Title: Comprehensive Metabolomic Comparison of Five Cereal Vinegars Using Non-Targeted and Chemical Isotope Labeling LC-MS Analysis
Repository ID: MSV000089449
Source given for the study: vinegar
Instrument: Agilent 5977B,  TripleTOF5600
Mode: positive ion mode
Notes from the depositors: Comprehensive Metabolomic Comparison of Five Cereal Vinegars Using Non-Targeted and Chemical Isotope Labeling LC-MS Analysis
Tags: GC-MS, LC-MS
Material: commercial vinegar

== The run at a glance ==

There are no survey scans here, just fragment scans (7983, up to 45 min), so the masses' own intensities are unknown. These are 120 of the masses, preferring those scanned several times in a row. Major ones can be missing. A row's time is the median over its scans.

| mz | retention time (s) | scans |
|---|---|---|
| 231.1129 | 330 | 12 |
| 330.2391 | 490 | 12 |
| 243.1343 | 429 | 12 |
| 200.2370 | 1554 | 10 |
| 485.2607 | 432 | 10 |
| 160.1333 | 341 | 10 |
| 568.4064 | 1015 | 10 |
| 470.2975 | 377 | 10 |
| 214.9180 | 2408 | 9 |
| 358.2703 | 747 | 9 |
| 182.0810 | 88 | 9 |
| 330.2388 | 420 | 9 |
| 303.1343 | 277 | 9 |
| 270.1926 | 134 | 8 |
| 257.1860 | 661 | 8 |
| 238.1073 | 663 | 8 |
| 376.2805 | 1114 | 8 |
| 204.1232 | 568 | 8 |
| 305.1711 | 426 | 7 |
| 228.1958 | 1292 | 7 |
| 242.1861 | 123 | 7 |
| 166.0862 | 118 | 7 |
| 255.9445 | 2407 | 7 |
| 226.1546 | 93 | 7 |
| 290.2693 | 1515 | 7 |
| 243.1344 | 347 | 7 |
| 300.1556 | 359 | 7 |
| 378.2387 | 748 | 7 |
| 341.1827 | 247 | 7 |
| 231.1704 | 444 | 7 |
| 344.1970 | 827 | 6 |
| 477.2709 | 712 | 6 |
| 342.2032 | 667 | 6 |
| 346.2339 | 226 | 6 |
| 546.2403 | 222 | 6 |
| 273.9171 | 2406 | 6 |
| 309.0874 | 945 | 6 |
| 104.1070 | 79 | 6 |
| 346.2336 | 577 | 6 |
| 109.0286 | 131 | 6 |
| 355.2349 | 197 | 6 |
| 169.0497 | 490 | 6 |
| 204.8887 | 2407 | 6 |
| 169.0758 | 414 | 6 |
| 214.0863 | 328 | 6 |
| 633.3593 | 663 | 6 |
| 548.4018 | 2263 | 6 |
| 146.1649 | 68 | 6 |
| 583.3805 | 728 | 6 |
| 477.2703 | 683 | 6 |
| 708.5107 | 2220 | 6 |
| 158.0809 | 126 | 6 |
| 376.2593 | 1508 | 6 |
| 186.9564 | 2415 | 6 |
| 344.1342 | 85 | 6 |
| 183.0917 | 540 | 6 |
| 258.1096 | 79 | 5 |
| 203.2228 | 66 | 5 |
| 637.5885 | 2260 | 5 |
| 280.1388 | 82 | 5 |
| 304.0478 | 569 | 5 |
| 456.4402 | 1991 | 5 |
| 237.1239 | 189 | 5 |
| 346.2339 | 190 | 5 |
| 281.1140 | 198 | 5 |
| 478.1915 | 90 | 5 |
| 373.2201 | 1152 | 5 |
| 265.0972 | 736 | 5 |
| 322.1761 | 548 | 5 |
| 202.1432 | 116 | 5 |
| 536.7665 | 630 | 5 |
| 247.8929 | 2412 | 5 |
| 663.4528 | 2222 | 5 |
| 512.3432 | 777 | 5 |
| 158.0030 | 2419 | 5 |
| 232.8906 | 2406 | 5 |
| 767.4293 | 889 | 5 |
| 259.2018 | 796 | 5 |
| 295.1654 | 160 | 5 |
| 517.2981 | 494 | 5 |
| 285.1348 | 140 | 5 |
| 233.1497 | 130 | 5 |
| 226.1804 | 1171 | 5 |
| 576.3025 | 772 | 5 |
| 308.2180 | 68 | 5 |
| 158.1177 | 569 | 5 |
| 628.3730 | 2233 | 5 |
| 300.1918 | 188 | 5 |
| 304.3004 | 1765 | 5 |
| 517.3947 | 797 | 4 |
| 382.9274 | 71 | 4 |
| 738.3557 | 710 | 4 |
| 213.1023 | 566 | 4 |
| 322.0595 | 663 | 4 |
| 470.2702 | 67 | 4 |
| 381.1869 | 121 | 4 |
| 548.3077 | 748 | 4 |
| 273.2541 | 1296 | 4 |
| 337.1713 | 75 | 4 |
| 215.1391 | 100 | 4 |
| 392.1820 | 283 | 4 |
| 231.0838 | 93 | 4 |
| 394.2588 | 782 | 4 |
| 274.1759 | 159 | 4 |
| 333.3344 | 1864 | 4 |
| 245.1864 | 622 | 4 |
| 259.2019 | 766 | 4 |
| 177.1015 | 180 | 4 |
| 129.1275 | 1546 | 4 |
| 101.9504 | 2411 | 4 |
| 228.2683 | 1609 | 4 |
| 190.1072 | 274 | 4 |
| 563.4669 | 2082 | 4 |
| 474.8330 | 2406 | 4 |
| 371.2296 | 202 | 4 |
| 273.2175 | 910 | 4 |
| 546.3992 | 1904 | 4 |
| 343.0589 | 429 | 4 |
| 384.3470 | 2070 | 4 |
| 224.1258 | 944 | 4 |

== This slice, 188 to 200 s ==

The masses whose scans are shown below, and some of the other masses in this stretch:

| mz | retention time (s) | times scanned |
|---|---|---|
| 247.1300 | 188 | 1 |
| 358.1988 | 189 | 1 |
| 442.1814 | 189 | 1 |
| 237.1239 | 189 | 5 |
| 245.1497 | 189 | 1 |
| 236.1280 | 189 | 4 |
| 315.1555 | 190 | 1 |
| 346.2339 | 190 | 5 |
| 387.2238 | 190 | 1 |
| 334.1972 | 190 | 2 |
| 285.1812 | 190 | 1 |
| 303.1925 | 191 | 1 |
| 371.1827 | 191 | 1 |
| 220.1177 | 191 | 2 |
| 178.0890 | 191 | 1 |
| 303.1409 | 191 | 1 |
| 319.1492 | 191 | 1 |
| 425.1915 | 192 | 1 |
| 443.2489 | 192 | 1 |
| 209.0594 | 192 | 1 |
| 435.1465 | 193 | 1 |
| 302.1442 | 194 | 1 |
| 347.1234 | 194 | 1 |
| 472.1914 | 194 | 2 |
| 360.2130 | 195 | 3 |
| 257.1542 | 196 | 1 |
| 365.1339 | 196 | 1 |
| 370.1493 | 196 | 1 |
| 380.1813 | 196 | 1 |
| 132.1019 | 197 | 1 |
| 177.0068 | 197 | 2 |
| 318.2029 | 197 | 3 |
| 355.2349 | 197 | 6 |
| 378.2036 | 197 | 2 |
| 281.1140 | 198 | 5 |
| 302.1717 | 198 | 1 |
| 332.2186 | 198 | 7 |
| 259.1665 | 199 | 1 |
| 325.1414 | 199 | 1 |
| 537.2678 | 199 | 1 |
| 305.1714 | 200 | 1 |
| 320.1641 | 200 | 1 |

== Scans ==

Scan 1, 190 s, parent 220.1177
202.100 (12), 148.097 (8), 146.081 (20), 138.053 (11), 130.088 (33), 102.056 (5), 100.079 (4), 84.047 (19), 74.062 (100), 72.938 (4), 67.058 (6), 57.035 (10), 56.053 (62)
C9H18NO5+; most likely C9H17NO5 as [M+H]+. No structure assigned. Much of the strong signal is not assigned to this ion.

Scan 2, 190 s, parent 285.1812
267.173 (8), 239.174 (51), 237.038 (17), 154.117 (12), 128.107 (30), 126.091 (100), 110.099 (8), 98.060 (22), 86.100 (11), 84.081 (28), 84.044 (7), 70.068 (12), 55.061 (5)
Small ions: 84.081 C5H10N+, 84.044 C4H6NO+.

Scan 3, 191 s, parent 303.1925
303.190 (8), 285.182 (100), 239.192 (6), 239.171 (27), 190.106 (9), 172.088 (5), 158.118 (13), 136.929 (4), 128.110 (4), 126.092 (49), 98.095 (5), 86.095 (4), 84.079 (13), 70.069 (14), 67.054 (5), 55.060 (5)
Neutral losses: H2O to 285.182. Small ions: 126.092 C7H12NO+. Candidate ion formulas, none certain: C14H27N2O5+, score 0.36.

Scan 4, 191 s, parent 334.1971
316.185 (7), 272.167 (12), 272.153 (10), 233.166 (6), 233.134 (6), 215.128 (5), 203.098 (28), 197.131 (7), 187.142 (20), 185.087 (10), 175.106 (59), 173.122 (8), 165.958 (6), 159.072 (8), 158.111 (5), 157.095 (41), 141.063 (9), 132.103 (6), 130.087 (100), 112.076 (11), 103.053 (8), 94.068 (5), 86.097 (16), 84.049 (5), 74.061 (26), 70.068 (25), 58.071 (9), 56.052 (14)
Small ions: 132.103 C6H14NO2+, 130.087 C6H12NO2+, 112.076 C6H10NO+, 86.097 C5H12N+, 74.061 C3H8NO+.

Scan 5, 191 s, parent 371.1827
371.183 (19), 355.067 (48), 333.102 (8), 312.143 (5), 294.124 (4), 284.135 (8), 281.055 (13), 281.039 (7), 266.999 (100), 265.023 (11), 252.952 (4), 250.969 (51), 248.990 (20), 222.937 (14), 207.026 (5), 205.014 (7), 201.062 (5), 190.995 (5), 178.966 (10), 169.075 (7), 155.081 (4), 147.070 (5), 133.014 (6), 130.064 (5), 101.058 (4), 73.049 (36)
Reads as siloxane background ion.

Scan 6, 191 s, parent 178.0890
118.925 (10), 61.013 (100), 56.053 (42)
Ion formula probably C7H16NO2S+. Much of the strong signal is not assigned to this ion.

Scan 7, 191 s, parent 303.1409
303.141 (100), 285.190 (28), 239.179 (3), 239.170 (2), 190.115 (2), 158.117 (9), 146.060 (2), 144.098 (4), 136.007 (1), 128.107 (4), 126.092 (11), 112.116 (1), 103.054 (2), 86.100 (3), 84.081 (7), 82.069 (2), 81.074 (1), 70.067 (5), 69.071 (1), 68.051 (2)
Small ions: 103.054 C8H7+, 84.081 C5H10N+, 69.071 C5H9+, 68.051 C4H6N+.

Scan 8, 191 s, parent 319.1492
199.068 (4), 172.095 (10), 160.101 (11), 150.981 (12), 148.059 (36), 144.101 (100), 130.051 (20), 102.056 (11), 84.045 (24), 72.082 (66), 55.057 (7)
C13H23N2O7+; most likely C13H22N2O7 as [M+H]+. No structure assigned. Class: Carboxylic acids and derivatives.
Peaks:
m/z 72.082 C4H10N+
m/z 84.045 C4H6NO+
m/z 102.056 C4H8NO2+
m/z 144.101 C7H14NO2+
m/z 160.101 C10H12N2+•
Possible structures for C13H22N2O7 [M+H]+ (probability):
15% CC(O)C(=O)NC(C(=O)NC(CCC(=O)O)C(=O)O)C(C)C (in silico)
85% none of these

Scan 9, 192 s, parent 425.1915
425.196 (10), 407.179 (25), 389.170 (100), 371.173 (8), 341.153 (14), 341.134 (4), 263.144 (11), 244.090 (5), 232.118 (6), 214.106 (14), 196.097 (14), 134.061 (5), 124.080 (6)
C20H29N2O8+; most likely C20H28N2O8 as [M+H]+. No structure assigned. Class: Carboxylic acids and derivatives.
Peaks:
m/z 134.061 C8H8NO+
m/z 196.097 C10H14NO3+
m/z 232.118 C10H18NO5+
m/z 263.144 C19H19O+
m/z 341.134 C15H21N2O7+ (C5H8O lost)
m/z 371.173 C18H27O8+ (C2H2N2 lost)
m/z 389.170 C20H25N2O6+ (2 H2O lost)
m/z 425.196 precursor
Possible structures for C20H28N2O8 [M+H]+ (probability):
10% O=C(O)C(Cc1ccccc1)NC(=O)C1CCCN1CC(=O)C(O)C(O)C(O)CO (in silico)
9% O=C(O)C(Cc1ccccc1)NC(=O)C1CCCN1CC1(O)OC(CO)C(O)C1O (in silico)
81% none of these

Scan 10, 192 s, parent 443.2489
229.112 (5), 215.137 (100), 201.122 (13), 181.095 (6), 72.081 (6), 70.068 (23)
The ion is C20H35N4O7+. This scan alone may not settle the call.

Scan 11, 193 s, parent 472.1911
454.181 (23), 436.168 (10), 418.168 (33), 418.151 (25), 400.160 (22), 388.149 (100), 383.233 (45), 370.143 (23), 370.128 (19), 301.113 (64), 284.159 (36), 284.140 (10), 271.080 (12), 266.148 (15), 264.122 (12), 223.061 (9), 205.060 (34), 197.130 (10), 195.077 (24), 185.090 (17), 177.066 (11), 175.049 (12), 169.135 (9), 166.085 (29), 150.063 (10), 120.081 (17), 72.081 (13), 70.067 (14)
Neutral losses: H2O to 454.181. Small ions: 120.081 C8H10N+, 72.081 C4H10N+.

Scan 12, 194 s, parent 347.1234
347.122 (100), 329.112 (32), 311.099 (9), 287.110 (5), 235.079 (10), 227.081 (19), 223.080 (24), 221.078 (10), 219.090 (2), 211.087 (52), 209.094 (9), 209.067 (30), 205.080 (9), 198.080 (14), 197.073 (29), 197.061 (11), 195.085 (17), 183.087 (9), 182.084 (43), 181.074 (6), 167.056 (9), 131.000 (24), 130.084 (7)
C17H19N2O6+; most likely C17H18N2O6 as [M+H]+. No structure assigned.
Peaks:
m/z 167.056 C5H11O6+
m/z 181.074 C9H11NO3+•
m/z 182.084 C12H10N2+•
m/z 197.061 C13H9O2+
m/z 197.073 C12H9N2O+
m/z 198.080 C12H10N2O+•
m/z 209.067 C10H11NO4+•
m/z 209.094 C10H13N2O3+
m/z 211.087 C13H11N2O+
m/z 221.078 C7H13N2O6+
m/z 227.081 C13H11N2O2+
m/z 329.112 C17H17N2O5+ (H2O lost)
m/z 347.122 precursor
Possible structures for C17H18N2O6 [M+H]+ (probability):
8% O=CC(O)C(O)C(O)C(O)C(O)c1nccc2c1[nH]c1ccccc12 (in silico)
7% C#Cc1cc(=O)[nH]c2cc(NC3C(O)OC(CO)C(O)C3O)ccc12
4% C#Cc1cc(=O)[nH]c2cc(NC(C=O)C(O)C(O)C(O)CO)ccc12
3% OC1OC(C(O)c2nccc3c2[nH]c2ccccc23)C(O)C(O)C1O (in silico)
78% none of these

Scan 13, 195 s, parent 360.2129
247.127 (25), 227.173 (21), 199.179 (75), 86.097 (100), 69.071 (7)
The ion is C16H30N3O6+. This scan alone may not settle the call.

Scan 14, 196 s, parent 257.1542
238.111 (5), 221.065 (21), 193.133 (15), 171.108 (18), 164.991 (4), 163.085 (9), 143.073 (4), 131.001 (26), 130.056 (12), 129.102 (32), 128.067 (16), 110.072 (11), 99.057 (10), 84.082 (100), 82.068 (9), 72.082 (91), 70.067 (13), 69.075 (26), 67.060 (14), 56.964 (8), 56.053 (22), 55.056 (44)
Small ions: 84.082 C5H10N+, 72.082 C4H10N+.

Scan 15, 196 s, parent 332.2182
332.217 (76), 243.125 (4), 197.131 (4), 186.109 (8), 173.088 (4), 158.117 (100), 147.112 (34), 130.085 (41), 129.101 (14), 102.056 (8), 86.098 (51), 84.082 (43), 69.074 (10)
The ion is C15H30N3O5+. This scan alone may not settle the call.

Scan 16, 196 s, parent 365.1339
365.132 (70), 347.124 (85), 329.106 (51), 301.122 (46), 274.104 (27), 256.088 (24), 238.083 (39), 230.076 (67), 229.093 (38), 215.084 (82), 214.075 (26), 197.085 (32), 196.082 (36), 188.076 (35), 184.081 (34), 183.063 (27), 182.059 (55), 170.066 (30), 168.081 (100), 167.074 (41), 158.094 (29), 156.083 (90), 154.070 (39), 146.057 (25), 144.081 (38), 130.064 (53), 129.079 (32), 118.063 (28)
Neutral losses: H2O to 347.124. Small ions: 144.081 C10H10N+. Candidate ion formulas, none certain: C18H22FN2O3S+, score 0.21.

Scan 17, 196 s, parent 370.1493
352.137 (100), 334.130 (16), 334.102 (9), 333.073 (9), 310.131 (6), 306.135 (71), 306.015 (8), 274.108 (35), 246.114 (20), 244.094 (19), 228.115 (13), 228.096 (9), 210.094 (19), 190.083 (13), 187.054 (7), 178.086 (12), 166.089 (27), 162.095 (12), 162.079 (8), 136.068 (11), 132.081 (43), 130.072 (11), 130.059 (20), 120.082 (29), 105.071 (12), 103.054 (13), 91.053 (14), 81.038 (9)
C17H24NO8+; most likely C17H23NO8 as [M+H]+. No structure assigned. Class: Carboxylic acids and derivatives.
Peaks:
m/z 103.054 C8H7+
m/z 105.071 C8H9+
m/z 120.082 C8H10N+
m/z 132.081 C9H10N+
m/z 178.086 C10H12NO2+
m/z 228.115 C15H16O2+•
m/z 244.094 C11H16O6+•
m/z 246.114 C14H16NO3+
m/z 274.108 C15H16NO4+
m/z 306.135 C16H20NO5+ (CH2O2 + H2O lost)
m/z 310.131 C15H20NO6+ (C2H4O2 lost)
m/z 334.130 C17H20NO6+ (2 H2O lost)
Possible structures for C17H23NO8 [M+H]+ (probability):
5% CC(=O)OC1C(O)COC(O)(CNC(Cc2ccccc2)C(=O)O)C1O (in silico)
4% CC(=O)OC1C(O)C(O)COC1(O)CNC(Cc1ccccc1)C(=O)O (in silico)
4% CC(=O)OCC1OC(O)(CNC(Cc2ccccc2)C(=O)O)C(O)C1O (in silico)
87% none of these

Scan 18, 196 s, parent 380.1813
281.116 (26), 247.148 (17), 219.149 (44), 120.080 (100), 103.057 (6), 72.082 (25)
Tentatively Val-Phe-Asp, CC(C)C(N)C(=O)NC(Cc1ccccc1)C(=O)NC(CC(=O)O)C(=O)O or a related isomer (C18H25N3O6, [M+H]+). Class: Polypeptides.
Peaks:
m/z 72.082 C4H10N+
m/z 120.080 C8H10N+
m/z 219.149 C13H19N2O+
m/z 281.116 C16H15N3O2+•

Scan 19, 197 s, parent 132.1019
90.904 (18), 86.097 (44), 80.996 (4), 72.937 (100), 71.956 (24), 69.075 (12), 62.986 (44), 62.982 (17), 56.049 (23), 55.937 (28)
C6H14NO2+; most likely C6H13NO2 as [M+H]+. No structure assigned. Much of the strong signal is not assigned to this ion.

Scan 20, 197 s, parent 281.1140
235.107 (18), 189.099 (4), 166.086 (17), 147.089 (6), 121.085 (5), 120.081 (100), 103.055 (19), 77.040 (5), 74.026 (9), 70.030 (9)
The ion is C13H17N2O5+.
Peaks:
m/z 103.055 C8H7+
m/z 120.081 C8H10N+
m/z 166.086 C9H12NO2+
m/z 235.107 C12H15N2O3+ (CH2O2 lost)

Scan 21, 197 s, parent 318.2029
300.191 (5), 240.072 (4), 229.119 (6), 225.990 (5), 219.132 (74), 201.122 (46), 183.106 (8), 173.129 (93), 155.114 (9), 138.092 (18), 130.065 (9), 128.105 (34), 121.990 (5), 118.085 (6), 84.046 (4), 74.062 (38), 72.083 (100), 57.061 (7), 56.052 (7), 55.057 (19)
Ion formula probably C14H28N3O5+. This spectrum alone may not be enough to confirm it. Much of the strong signal is not assigned to this ion.

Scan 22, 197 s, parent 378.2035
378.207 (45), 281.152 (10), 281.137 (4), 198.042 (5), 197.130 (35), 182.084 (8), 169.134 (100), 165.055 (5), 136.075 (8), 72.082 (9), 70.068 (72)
Tentatively Pro-Val-Tyr, CC(C)C(NC(=O)C1CCCN1)C(=O)NC(Cc1ccc(O)cc1)C(=O)O or a related isomer (C19H27N3O5, [M+H]+).
Peaks:
m/z 72.082 C4H10N+
m/z 136.075 C8H10NO+
m/z 165.055 C9H9O3+
m/z 169.134 C9H17N2O+
m/z 197.130 C10H17N2O2+
m/z 378.207 precursor

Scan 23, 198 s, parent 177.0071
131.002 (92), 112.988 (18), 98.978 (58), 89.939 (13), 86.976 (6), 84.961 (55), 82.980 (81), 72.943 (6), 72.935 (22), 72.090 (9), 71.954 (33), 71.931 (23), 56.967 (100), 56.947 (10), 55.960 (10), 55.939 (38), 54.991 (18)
Reads as inorganic or metal-containing ion.

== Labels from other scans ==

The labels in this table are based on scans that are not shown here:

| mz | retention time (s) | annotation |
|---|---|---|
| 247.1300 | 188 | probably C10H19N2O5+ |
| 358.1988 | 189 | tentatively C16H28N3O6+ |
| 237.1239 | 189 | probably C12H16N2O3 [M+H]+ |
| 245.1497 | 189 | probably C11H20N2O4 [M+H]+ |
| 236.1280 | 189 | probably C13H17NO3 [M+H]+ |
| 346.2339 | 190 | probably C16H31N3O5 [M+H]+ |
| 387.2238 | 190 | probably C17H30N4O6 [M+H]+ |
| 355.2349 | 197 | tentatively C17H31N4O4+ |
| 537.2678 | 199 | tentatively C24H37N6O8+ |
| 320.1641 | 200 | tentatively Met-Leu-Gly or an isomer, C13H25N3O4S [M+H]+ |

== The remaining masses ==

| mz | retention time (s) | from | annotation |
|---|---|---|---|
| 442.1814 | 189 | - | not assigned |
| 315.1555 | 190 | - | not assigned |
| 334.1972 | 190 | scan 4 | not assigned |
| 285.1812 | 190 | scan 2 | not assigned |
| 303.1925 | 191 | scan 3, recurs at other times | not assigned (perhaps background, or a peak's tail) |
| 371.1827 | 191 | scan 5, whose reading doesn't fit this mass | not assigned |
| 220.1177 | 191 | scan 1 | probably C9H17NO5 [M+H]+ (the spectrum may be mixed) |
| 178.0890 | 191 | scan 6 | tentatively C7H16NO2S+ (the spectrum may be mixed) |
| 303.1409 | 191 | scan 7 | not assigned |
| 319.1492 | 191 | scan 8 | probably C13H22N2O7 [M+H]+ |
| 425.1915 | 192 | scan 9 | probably C20H28N2O8 [M+H]+ |
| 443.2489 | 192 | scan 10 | probably C20H35N4O7+ |
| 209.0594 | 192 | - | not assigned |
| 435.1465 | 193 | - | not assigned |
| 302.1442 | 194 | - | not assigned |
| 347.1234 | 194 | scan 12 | probably C17H18N2O6 [M+H]+ |
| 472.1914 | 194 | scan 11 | not assigned |
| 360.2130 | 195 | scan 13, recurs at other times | probably C16H30N3O6+ (perhaps background, or a peak's tail) |
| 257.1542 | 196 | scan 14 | not assigned |
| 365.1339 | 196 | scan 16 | not assigned |
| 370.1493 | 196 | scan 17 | probably C17H23NO8 [M+H]+ |
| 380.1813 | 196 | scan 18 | tentatively Val-Phe-Asp or an isomer, C18H25N3O6 [M+H]+ |
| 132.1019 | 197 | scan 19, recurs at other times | probably C6H13NO2 [M+H]+ (the spectrum may be mixed) (perhaps background, or a peak's tail) |
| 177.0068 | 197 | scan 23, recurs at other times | probably an inorganic or metal-containing ion (perhaps background, or a peak's tail) |
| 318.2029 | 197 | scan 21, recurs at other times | tentatively C14H28N3O5+ (the spectrum may be mixed) (perhaps background, or a peak's tail) |
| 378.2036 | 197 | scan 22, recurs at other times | tentatively Pro-Val-Tyr or an isomer, C19H27N3O5 [M+H]+ (perhaps background, or a peak's tail) |
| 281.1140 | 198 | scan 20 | C13H17N2O5+ |
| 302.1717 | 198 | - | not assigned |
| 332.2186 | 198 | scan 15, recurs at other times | probably C15H30N3O5+ (perhaps background, or a peak's tail) |
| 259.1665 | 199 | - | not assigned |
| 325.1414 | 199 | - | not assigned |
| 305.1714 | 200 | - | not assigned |